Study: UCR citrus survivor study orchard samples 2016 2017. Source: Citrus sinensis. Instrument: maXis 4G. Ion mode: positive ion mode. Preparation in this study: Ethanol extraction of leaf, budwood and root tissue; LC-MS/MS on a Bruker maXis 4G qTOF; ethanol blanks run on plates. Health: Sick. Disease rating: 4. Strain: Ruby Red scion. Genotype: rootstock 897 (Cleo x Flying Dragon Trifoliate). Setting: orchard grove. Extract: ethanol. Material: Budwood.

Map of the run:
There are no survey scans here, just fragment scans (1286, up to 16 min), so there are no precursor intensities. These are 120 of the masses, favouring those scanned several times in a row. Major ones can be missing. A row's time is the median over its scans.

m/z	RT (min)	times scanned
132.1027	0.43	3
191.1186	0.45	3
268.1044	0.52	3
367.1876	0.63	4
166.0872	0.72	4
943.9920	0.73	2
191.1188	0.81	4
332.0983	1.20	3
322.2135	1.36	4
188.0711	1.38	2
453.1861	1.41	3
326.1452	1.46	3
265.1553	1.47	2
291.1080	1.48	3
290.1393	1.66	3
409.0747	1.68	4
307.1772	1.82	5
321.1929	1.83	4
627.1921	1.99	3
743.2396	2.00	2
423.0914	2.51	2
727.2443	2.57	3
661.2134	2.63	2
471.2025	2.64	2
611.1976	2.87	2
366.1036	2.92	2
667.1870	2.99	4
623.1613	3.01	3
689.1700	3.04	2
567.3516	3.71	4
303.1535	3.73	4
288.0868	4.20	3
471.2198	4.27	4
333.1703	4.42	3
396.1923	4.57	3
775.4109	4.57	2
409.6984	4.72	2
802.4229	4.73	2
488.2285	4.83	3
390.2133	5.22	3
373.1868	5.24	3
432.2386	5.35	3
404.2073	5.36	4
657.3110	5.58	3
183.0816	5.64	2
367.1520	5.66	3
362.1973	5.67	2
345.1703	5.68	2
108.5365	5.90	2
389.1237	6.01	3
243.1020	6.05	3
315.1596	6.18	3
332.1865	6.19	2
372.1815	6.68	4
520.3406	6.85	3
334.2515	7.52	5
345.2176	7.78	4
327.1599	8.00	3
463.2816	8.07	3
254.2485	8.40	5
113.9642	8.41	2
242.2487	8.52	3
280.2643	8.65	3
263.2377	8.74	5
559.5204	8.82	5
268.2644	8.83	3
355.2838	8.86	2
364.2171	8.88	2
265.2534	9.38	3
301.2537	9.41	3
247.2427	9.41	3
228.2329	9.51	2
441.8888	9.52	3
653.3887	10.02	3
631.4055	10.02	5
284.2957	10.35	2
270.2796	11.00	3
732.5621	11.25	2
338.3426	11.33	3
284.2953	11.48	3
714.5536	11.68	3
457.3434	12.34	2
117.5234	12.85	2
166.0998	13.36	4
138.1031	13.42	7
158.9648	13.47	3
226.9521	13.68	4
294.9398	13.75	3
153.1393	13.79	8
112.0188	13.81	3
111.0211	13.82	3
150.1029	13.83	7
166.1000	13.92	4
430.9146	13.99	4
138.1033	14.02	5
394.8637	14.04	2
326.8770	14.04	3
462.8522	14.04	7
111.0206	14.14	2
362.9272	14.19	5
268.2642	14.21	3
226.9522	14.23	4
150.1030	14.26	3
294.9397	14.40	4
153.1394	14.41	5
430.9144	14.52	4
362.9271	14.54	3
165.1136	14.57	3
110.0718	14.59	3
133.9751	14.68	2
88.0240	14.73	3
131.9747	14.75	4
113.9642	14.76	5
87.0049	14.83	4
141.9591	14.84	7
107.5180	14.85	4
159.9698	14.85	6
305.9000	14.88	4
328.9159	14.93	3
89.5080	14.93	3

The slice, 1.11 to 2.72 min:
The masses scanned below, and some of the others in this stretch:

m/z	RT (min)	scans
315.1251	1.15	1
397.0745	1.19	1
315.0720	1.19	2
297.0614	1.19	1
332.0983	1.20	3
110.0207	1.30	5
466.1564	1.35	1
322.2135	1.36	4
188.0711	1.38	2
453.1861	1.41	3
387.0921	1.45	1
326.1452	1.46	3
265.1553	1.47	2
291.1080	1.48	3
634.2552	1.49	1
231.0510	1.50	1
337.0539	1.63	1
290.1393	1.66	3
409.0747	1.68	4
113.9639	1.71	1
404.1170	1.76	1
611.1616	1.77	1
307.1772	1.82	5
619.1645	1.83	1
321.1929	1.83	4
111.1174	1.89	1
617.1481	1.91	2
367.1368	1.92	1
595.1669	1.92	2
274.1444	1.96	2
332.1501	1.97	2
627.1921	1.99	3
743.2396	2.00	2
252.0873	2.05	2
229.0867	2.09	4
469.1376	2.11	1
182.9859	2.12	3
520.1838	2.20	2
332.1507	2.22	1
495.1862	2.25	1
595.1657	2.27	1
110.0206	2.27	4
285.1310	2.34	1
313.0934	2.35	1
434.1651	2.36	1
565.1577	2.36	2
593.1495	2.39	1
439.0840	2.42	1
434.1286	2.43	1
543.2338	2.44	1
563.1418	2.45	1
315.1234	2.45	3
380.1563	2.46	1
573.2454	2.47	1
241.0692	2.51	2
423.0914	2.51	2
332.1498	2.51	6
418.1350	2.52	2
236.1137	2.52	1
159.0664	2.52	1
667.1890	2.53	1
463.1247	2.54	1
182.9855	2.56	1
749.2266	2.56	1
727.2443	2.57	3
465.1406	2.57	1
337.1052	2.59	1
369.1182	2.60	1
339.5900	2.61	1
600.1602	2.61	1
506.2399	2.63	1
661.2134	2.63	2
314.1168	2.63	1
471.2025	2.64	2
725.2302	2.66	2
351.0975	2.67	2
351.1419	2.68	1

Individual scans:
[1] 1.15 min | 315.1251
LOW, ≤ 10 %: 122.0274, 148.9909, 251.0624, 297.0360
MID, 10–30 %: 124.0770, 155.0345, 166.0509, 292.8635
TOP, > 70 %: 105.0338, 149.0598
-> Tentatively Diethylene glycol dibenzoate, O=C(OCCOCCOC(=O)c1ccccc1)c1ccccc1 or a related isomer (C18H18O5, [M+H]+).
Structure candidates for C18H18O5 [M+H]+, most likely first: Diethylene glycol dibenzoate, O=C(OCCOCCOC(=O)c1ccccc1)c1ccccc1, p=0.43; 2-[2-(2-benzoyloxyethoxy)ethyl]benzoic acid, O=C(OCCOCCc1ccccc1C(=O)O)c1ccccc1, p=0.04; not listed, p=0.53
Peaks: 105.0338 C7H5O+; 149.0598 C9H9O2+; 155.0345 C7H7O4+

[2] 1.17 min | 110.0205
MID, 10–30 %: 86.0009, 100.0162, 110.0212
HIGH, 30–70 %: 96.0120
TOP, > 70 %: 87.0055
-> Reads as inorganic or metal-containing ion. A better scan would help confirm this.

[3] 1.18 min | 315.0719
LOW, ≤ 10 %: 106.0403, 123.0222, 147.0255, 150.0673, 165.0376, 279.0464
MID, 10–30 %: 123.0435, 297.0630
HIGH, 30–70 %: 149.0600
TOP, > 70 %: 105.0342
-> Tentatively 2-benzoyloxy-3,4,5-trihydroxyhexanedioic acid, O=C(OC(C(=O)O)C(O)C(O)C(O)C(=O)O)c1ccccc1 (C13H14O9, [M+H]+).
Structure candidates for C13H14O9 [M+H]+, most likely first: 2-benzoyloxy-3,4,5-trihydroxyhexanedioic acid, O=C(OC(C(=O)O)C(O)C(O)C(O)C(=O)O)c1ccccc1, p=0.62; not listed, p=0.38
Peaks: 105.0342 C7H5O+; 123.0435 C7H7O2+; 149.0600 C9H9O2+; 165.0376 C5H9O6+

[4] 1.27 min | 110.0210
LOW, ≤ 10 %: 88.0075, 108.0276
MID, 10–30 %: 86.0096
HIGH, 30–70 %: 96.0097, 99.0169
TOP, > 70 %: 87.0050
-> Reads as inorganic or metal-containing ion. A better scan would help confirm this.

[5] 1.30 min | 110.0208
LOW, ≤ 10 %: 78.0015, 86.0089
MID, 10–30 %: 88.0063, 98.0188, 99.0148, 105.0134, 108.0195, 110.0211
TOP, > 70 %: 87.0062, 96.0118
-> Reads as inorganic or metal-containing ion. A better scan would help confirm this.

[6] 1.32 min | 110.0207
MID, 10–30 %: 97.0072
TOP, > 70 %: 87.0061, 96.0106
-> Reads as inorganic or metal-containing ion. A better scan would help confirm this.

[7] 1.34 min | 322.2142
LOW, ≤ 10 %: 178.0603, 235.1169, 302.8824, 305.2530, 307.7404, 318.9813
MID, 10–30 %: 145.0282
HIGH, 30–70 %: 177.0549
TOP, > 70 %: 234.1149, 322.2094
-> Ion C17H28N3O3+, likely [M+H]+ of C17H27N3O3; structure open.

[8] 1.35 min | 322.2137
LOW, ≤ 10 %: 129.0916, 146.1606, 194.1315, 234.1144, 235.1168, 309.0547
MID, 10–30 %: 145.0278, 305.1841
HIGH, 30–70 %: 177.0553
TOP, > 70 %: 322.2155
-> Ranked ion formulas (unconfirmed): C17H28N3O3+, score 0.60. Top candidate: [M+H]+ of C17H27N3O3. Assuming C17H28N3O3+: fragment formulas: 305.1841 C17H25N2O3+, 177.0553 C10H9O3+, 145.0278 C9H5O2+, 129.0916 C7H13O2+. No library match.

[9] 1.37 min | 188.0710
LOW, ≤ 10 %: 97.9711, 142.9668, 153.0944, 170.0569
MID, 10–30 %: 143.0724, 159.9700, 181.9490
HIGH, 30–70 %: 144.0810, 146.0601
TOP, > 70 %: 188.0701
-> Ion formula C11H10NO2+; adduct and structure open.

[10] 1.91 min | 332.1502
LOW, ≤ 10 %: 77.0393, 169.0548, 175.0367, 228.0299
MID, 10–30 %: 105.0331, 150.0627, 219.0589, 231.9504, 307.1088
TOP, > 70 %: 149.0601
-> Best ion formula, uncertain: C18H22NO5+.
Peaks: 77.0393 C6H5+; 105.0331 C7H5O+; 149.0601 C9H9O2+

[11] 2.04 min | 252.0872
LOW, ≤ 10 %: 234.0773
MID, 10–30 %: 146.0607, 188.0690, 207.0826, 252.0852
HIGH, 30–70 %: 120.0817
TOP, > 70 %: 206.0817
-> Likely n-carboxyacetyl-d-phenylalanine, O=C(O)CC(=O)NC(Cc1ccccc1)C(=O)O (C12H13NO5, [M+H]+). Class: Carboxylic acids and derivatives.
Structure candidates for C12H13NO5 [M+H]+, most likely first: n-carboxyacetyl-d-phenylalanine, O=C(O)CC(=O)NC(Cc1ccccc1)C(=O)O, p=0.73; not listed, p=0.27
Peaks: 120.0817 C8H10N+ phenylalanine immonium; 146.0607 C9H8NO+; 188.0690 C11H10NO2+; 206.0817 C11H12NO3+; 234.0773 C12H12NO4+; 252.0852 C12H14NO5+ precursor

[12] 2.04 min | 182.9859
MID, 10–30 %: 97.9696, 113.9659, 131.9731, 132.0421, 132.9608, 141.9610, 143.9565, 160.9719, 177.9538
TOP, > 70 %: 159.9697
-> Reads as inorganic or metal-containing ion.

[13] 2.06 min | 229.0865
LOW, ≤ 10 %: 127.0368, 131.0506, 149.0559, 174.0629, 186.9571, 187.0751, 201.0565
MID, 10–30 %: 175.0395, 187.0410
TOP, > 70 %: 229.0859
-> Ion C14H13O3+, likely [M+H]+ of C14H12O3; structure open.

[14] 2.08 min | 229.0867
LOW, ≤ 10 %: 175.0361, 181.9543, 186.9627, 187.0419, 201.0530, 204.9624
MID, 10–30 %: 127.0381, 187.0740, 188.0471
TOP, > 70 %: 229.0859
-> Best ion formula, uncertain: C14H13O3+.

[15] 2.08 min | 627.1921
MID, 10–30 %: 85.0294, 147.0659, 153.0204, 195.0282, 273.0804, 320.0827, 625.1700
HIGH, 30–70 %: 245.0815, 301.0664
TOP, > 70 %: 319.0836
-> Tentatively COc1cc(C2Oc3cc(O)cc(O)c3C(=O)C2OC2OC(COC3OC(C)C(O)C(O)C3O)C(O)C(O)C2O)ccc1O or a related isomer (C28H34O16, [M+H]+).
Structure candidates for C28H34O16 [M+H]+, most likely first: COc1cc(C2Oc3cc(O)cc(O)c3C(=O)C2OC2OC(COC3OC(C)C(O)C(O)C3O)C(O)C(O)C2O)ccc1O, p=0.28; COc1ccc(C2Oc3cc(OC4OC(CO)C(O)C(O)C4OC4OC(C)C(O)C(O)C4O)cc(O)c3C(=O)C2O)cc1O, p=0.14; COc1ccc(C2Oc3cc(O)cc(O)c3C(=O)C2OC2OC(COC3OC(C)C(O)C(O)C3O)C(O)C(O)C2O)cc1O, p=0.04; not listed, p=0.54
Peaks: 85.0294 C4H5O2+; 147.0659 C6H11O4+; 195.0282 C9H7O5+; 245.0815 C14H13O4+; 273.0804 C8H17O10+; 319.0836 C16H15O7+

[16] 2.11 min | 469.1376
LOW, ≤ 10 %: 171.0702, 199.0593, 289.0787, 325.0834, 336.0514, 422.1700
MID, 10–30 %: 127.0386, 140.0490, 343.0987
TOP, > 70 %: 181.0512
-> Ion formula C21H25O12+; adduct and structure open. A better scan would help confirm this.

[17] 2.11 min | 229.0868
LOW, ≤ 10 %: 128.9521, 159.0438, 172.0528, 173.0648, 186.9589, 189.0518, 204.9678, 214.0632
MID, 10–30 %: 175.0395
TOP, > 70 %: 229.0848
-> Best ion formula, uncertain: C14H13O3+.

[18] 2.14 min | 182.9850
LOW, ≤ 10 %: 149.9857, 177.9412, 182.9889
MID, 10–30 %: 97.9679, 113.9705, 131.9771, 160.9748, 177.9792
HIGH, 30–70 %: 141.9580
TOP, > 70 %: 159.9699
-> Reads as inorganic or metal-containing ion.

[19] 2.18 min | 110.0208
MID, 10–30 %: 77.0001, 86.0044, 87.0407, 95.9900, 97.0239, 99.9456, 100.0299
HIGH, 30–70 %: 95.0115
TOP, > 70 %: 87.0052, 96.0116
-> Reads as inorganic or metal-containing ion. A better scan would help confirm this.

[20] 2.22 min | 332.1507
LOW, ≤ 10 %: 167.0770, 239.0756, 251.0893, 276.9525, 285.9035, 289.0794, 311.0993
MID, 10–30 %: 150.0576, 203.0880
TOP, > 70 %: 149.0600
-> Best ion formula, uncertain: C18H22NO5+.
Peaks: 149.0600 C9H9O2+; 251.0893 C13H15O5+

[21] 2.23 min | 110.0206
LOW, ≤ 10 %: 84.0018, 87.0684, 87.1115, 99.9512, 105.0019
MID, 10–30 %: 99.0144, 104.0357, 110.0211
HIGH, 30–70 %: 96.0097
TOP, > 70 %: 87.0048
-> Reads as inorganic or metal-containing ion. A better scan would help confirm this.

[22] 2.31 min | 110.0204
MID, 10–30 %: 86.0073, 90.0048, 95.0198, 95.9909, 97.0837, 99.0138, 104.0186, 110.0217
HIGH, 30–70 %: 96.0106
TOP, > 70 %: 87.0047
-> Reads as inorganic or metal-containing ion. A better scan would help confirm this.

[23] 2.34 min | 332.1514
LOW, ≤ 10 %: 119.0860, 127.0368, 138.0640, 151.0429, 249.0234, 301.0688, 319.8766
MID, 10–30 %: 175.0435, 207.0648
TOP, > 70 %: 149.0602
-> Best ion formula, uncertain: C18H22NO5+. A better scan would help confirm this.
Peaks: 119.0860 C9H11+; 149.0602 C9H9O2+; 207.0648 C11H11O4+

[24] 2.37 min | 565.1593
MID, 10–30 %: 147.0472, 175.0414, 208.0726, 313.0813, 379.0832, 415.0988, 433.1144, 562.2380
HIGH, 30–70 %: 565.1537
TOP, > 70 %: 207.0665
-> Tentatively Isovitexin 2''-O-arabinoside, O=c1cc(-c2ccc(O)cc2)oc2cc(O)c(C3OC(CO)C(O)C(O)C3OC3OCC(O)C(O)C3O)c(O)c12 or a related isomer (C26H28O14, [M+H]+). A better scan would help confirm this.
Peaks: 207.0665 C11H11O4+; 379.0832 C14H19O12+; 415.0988 C21H19O9+; 433.1144 C21H21O10+; 565.1537 C26H29O14+ precursor

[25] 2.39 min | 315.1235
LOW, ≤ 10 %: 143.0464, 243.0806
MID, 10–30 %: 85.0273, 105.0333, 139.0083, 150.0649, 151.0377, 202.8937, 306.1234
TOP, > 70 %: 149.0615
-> Best ion formula, uncertain: C18H19O5+. Some main peaks are unassigned, so the spectrum may be mixed.

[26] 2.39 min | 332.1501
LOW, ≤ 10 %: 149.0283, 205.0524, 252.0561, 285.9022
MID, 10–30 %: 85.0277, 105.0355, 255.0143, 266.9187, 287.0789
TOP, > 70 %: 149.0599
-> Best ion formula, uncertain: C18H22NO5+.
Peaks: 85.0277 C4H5O2+; 149.0599 C9H9O2+

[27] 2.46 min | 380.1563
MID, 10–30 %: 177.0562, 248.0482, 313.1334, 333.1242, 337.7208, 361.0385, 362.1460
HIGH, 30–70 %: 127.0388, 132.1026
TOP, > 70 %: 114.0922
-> Precursor loses H2O to 362.1460. Low-mass fragments fit 132.1026 C6H14NO2+, 114.0922 C6H12NO+. No confident formula. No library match.

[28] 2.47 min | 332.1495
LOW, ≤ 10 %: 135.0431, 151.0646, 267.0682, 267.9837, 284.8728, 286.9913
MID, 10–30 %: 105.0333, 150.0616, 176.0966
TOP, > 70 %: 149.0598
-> Best ion formula, uncertain: C18H22NO5+.
Peaks: 105.0333 C7H5O+; 135.0431 C8H7O2+; 149.0598 C9H9O2+

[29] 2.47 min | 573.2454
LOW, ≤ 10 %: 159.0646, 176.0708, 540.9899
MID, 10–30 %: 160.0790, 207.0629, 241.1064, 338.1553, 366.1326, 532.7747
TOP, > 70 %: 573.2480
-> Best ion formula, uncertain: C29H37N2O10+. A better scan would help confirm this.
Peaks: 159.0646 C7H11O4+; 176.0708 C10H10NO2+; 241.1064 C12H17O5+; 366.1326 C21H20NO5+; 573.2480 C29H37N2O10+ precursor

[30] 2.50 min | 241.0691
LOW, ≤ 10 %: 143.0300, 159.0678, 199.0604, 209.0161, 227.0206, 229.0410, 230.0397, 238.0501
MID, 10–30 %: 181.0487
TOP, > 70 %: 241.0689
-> Ion C9H14NaO6+, likely [M+Na]+ of C9H14O6; structure open. A better scan would help confirm this.
Structure candidates for C9H14O6 [M+Na]+, most likely first: triacetin, CC(=O)OCC(COC(C)=O)OC(C)=O, p=0.35; dimethyl 3-acetyloxypentanedioate, COC(=O)CC(CC(=O)OC)OC(C)=O, p=0.03; not listed, p=0.62
Peaks: 143.0300 C4H8NaO4+; 181.0487 C9H9O4+; 199.0604 C9H11O5+; 241.0689 C9H14NaO6+ precursor

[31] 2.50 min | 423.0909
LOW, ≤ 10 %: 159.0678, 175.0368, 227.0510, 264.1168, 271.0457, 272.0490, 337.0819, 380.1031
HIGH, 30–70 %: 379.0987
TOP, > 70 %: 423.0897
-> Best ion formula, uncertain: C17H20NaO11+. A better scan would help confirm this.
Peaks: 175.0368 C8H8NaO3+; 227.0510 C8H12NaO6+; 271.0457 C11H11O8+; 379.0987 C16H20NaO9+; 423.0897 C17H20NaO11+ precursor

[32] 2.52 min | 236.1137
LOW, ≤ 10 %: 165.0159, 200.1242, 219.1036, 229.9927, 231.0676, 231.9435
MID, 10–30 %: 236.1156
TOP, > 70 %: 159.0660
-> Appears at about the same time as scan 30, and together they fit one molecule, C9H14O6, as [M+Na]+ there and [M+NH4]+ here. Without that clue: Best ion formula, uncertain: C10H14N5O2+.
Peaks: 159.0660 C8H7N4+; 236.1156 C10H14N5O2+ precursor

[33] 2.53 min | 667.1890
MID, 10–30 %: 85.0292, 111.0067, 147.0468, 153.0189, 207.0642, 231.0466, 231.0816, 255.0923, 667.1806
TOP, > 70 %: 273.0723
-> Ion formula C30H35O17+; adduct and structure open. A better scan would help confirm this.

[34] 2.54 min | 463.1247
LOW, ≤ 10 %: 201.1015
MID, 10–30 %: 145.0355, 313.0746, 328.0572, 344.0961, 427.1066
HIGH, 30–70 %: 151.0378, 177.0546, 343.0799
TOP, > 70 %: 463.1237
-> Best ion formula, uncertain: C22H23O11+.
Peaks: 151.0378 C8H7O3+; 177.0546 C10H9O3+; 313.0746 C10H17O11+; 343.0799 C18H15O7+; 463.1237 C22H23O11+ precursor

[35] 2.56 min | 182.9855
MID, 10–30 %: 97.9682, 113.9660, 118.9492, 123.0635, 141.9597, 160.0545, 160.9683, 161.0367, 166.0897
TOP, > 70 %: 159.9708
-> Reads as inorganic or metal-containing ion. A better scan would help confirm this.

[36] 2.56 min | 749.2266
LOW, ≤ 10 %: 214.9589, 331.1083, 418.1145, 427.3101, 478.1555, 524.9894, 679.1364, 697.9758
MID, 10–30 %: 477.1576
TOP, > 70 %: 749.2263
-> Ion formula C33H42NaO18+; adduct and structure open. Another ion of the same compound would help confirm this.

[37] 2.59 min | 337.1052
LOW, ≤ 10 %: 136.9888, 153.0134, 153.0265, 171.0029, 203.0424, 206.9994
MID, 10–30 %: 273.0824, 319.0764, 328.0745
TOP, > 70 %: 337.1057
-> Best ion formula, uncertain: C18H18NaO5+. Another ion of the same compound would help confirm this.

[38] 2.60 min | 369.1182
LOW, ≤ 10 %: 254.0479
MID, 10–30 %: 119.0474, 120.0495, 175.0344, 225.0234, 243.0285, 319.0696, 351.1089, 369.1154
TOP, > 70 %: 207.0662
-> Ion C17H21O9+, likely [M+H]+ of C17H20O9; structure open.
Peaks: 207.0662 C11H11O4+; 225.0234 C6H9O9+; 351.1089 C17H19O8+; 369.1154 C17H21O9+ precursor

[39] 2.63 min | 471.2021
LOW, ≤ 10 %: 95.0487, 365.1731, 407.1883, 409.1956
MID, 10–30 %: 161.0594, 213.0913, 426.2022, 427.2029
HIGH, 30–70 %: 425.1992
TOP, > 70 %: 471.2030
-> Ion formula C26H31O8+; adduct and structure open.

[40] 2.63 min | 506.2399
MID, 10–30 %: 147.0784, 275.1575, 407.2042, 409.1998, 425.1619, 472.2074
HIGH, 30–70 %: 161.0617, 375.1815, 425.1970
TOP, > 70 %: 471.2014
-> Best ion formula, uncertain: C26H36NO9+. A better scan would help confirm this.
Peaks: 375.1815 C21H27O6+; 407.2042 C22H31O7+; 409.1998 C25H29O5+; 425.1619 C24H25O7+; 425.1970 C25H29O6+; 471.2014 C26H31O8+

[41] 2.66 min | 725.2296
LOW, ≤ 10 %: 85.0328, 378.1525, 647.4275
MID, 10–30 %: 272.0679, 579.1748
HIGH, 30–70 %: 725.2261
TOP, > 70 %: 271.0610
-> Tentatively Ligustroflavone, CC1OC(OCC2OC(Oc3cc(O)c4c(=O)cc(-c5ccc(O)cc5)oc4c3)C(OC3OC(C)C(O)C(O)C3O)C(O)C2O)C(O)C(O)C1O or a related isomer (C33H40O18, [M+H]+).
Peaks: 271.0610 C15H11O5+; 579.1748 C27H31O14+; 725.2261 C33H41O18+ precursor

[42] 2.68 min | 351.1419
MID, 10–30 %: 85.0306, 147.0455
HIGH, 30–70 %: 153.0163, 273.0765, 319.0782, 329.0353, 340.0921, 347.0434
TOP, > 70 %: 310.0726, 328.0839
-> Best ion formula, uncertain: C16H24NaO7+. A better scan would help confirm this. Some main peaks are unassigned, so the spectrum may be mixed.

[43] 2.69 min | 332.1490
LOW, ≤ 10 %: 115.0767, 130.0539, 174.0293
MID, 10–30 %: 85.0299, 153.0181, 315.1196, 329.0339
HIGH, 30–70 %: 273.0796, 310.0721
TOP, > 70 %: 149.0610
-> Ion formula C18H22NO5+; adduct and structure open. A better scan would help confirm this.

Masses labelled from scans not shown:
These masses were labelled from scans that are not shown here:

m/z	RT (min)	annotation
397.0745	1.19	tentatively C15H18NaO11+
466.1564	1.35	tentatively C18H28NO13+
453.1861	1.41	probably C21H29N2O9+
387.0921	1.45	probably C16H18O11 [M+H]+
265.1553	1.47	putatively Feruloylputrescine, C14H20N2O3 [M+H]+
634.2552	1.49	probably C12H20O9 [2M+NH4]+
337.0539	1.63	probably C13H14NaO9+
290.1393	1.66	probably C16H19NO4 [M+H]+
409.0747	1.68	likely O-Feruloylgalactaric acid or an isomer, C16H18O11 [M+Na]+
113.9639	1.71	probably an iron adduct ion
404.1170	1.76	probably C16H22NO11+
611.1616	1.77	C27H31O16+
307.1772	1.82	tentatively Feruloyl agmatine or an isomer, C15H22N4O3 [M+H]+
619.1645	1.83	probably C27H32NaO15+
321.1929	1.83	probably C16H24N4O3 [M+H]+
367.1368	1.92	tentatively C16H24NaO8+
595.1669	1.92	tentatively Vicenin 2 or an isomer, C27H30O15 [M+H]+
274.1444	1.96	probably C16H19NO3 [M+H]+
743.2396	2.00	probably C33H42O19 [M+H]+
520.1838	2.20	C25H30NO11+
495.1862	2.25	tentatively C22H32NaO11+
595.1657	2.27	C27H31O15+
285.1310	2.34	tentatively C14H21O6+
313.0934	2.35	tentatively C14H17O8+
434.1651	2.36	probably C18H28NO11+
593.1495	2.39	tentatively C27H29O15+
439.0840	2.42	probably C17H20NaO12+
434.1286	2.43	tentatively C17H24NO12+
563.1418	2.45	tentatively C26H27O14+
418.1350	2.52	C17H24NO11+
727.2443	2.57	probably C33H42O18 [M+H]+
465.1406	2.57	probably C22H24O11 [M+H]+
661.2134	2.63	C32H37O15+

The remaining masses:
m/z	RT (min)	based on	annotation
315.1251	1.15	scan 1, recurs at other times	tentatively Diethylene glycol dibenzoate or an isomer, C18H18O5 [M+H]+, usually a lab contaminant (perhaps background, or a peak's tail)
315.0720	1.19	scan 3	tentatively 2-benzoyloxy-3,4,5-trihydroxyhexanedioic acid, C13H14O9 [M+H]+
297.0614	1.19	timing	probably [M+H-H2O]+ of the molecule that gives 315.0720 (C13H14O9)
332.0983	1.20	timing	probably [M+NH4]+ of the molecule that gives 315.0720 (C13H14O9)
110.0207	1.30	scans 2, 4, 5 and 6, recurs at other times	probably an inorganic or metal-containing ion (perhaps background, or a peak's tail)
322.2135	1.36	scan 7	probably C17H27N3O3 [M+H]+
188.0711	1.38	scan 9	probably C11H10NO2+
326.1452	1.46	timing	probably [M+NH4]+ of the molecule that gives 634.2552 (C12H20O9)
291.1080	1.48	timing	probably [M+H-H2O]+ of the molecule that gives 634.2552 (C12H20O9)
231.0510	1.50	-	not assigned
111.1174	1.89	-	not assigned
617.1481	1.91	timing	probably [M+Na]+ of the molecule that gives 595.1669 (tentatively Vicenin 2 or an isomer)
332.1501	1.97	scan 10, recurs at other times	tentatively C18H22NO5+ (perhaps background, or a peak's tail)
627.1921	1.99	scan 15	tentatively COc1cc(C2Oc3cc(O)cc(O)c3C(=O)C2OC2OC(COC3OC(C)C(O)C(O)C3O)C(O)C(O)C2O)ccc1O or an isomer, C28H34O16 [M+H]+
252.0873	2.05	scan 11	likely n-carboxyacetyl-d-phenylalanine, C12H13NO5 [M+H]+
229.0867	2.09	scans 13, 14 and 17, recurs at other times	probably C14H12O3 [M+H]+ (perhaps background, or a peak's tail)
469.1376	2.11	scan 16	probably C21H25O12+
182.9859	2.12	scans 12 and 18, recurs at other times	probably an inorganic or metal-containing ion (perhaps background, or a peak's tail)
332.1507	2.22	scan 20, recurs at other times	tentatively C18H22NO5+ (perhaps background, or a peak's tail)
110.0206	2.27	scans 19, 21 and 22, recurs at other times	probably an inorganic or metal-containing ion (perhaps background, or a peak's tail)
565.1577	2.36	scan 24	tentatively Isovitexin 2''-O-arabinoside or an isomer, C26H28O14 [M+H]+
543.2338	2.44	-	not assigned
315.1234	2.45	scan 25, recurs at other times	tentatively C18H19O5+ (the spectrum may be mixed) (perhaps background, or a peak's tail)
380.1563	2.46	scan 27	not assigned
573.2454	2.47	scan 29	tentatively C29H37N2O10+
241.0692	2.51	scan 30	probably C9H14O6 [M+Na]+
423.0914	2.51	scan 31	tentatively C17H20NaO11+
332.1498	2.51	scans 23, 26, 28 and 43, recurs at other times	tentatively C18H22NO5+ (perhaps background, or a peak's tail)
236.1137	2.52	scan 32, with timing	tentatively C10H14N5O2+, though it may just be [M+NH4]+ of the molecule that gives 241.0692 (C9H14O6)
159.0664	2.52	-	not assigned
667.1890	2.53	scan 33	probably C30H35O17+
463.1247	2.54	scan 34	tentatively C22H23O11+
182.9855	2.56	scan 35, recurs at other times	probably an inorganic or metal-containing ion (perhaps background, or a peak's tail)
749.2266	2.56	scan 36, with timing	probably [M+Na]+ of the molecule that gives 727.2443 (C33H42O18)
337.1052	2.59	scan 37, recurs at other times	tentatively C18H18NaO5+ (perhaps background, or a peak's tail)
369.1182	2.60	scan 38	probably C17H20O9 [M+H]+
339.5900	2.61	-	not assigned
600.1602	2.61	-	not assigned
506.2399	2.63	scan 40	tentatively C26H36NO9+
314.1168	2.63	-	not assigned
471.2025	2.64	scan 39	probably C26H31O8+
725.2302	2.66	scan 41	tentatively Ligustroflavone or an isomer, C33H40O18 [M+H]+
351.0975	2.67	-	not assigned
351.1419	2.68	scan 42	tentatively C16H24NaO7+ (the spectrum may be mixed)

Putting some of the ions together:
- At 1.19 min, 3 masses probably come from one molecule, tentatively 2-benzoyloxy-3,4,5-trihydroxyhexanedioic acid (C13H14O9): 315.0720 [M+H]+, 332.0983 [M+NH4]+ and 297.0614 [M+H-H2O]+.
- At 1.49 min, 3 masses probably come from one molecule, C12H20O9: 634.2552 [2M+NH4]+, 326.1452 [M+NH4]+ and 291.1080 [M+H-H2O]+.
- At 1.92 min, 2 masses probably come from one molecule, tentatively Vicenin 2 or an isomer (C27H30O15): 595.1669 [M+H]+ and 617.1481 [M+Na]+.
- At 2.57 min, 2 masses probably come from one molecule, C33H42O18: 727.2443 [M+H]+ and 749.2266 [M+Na]+.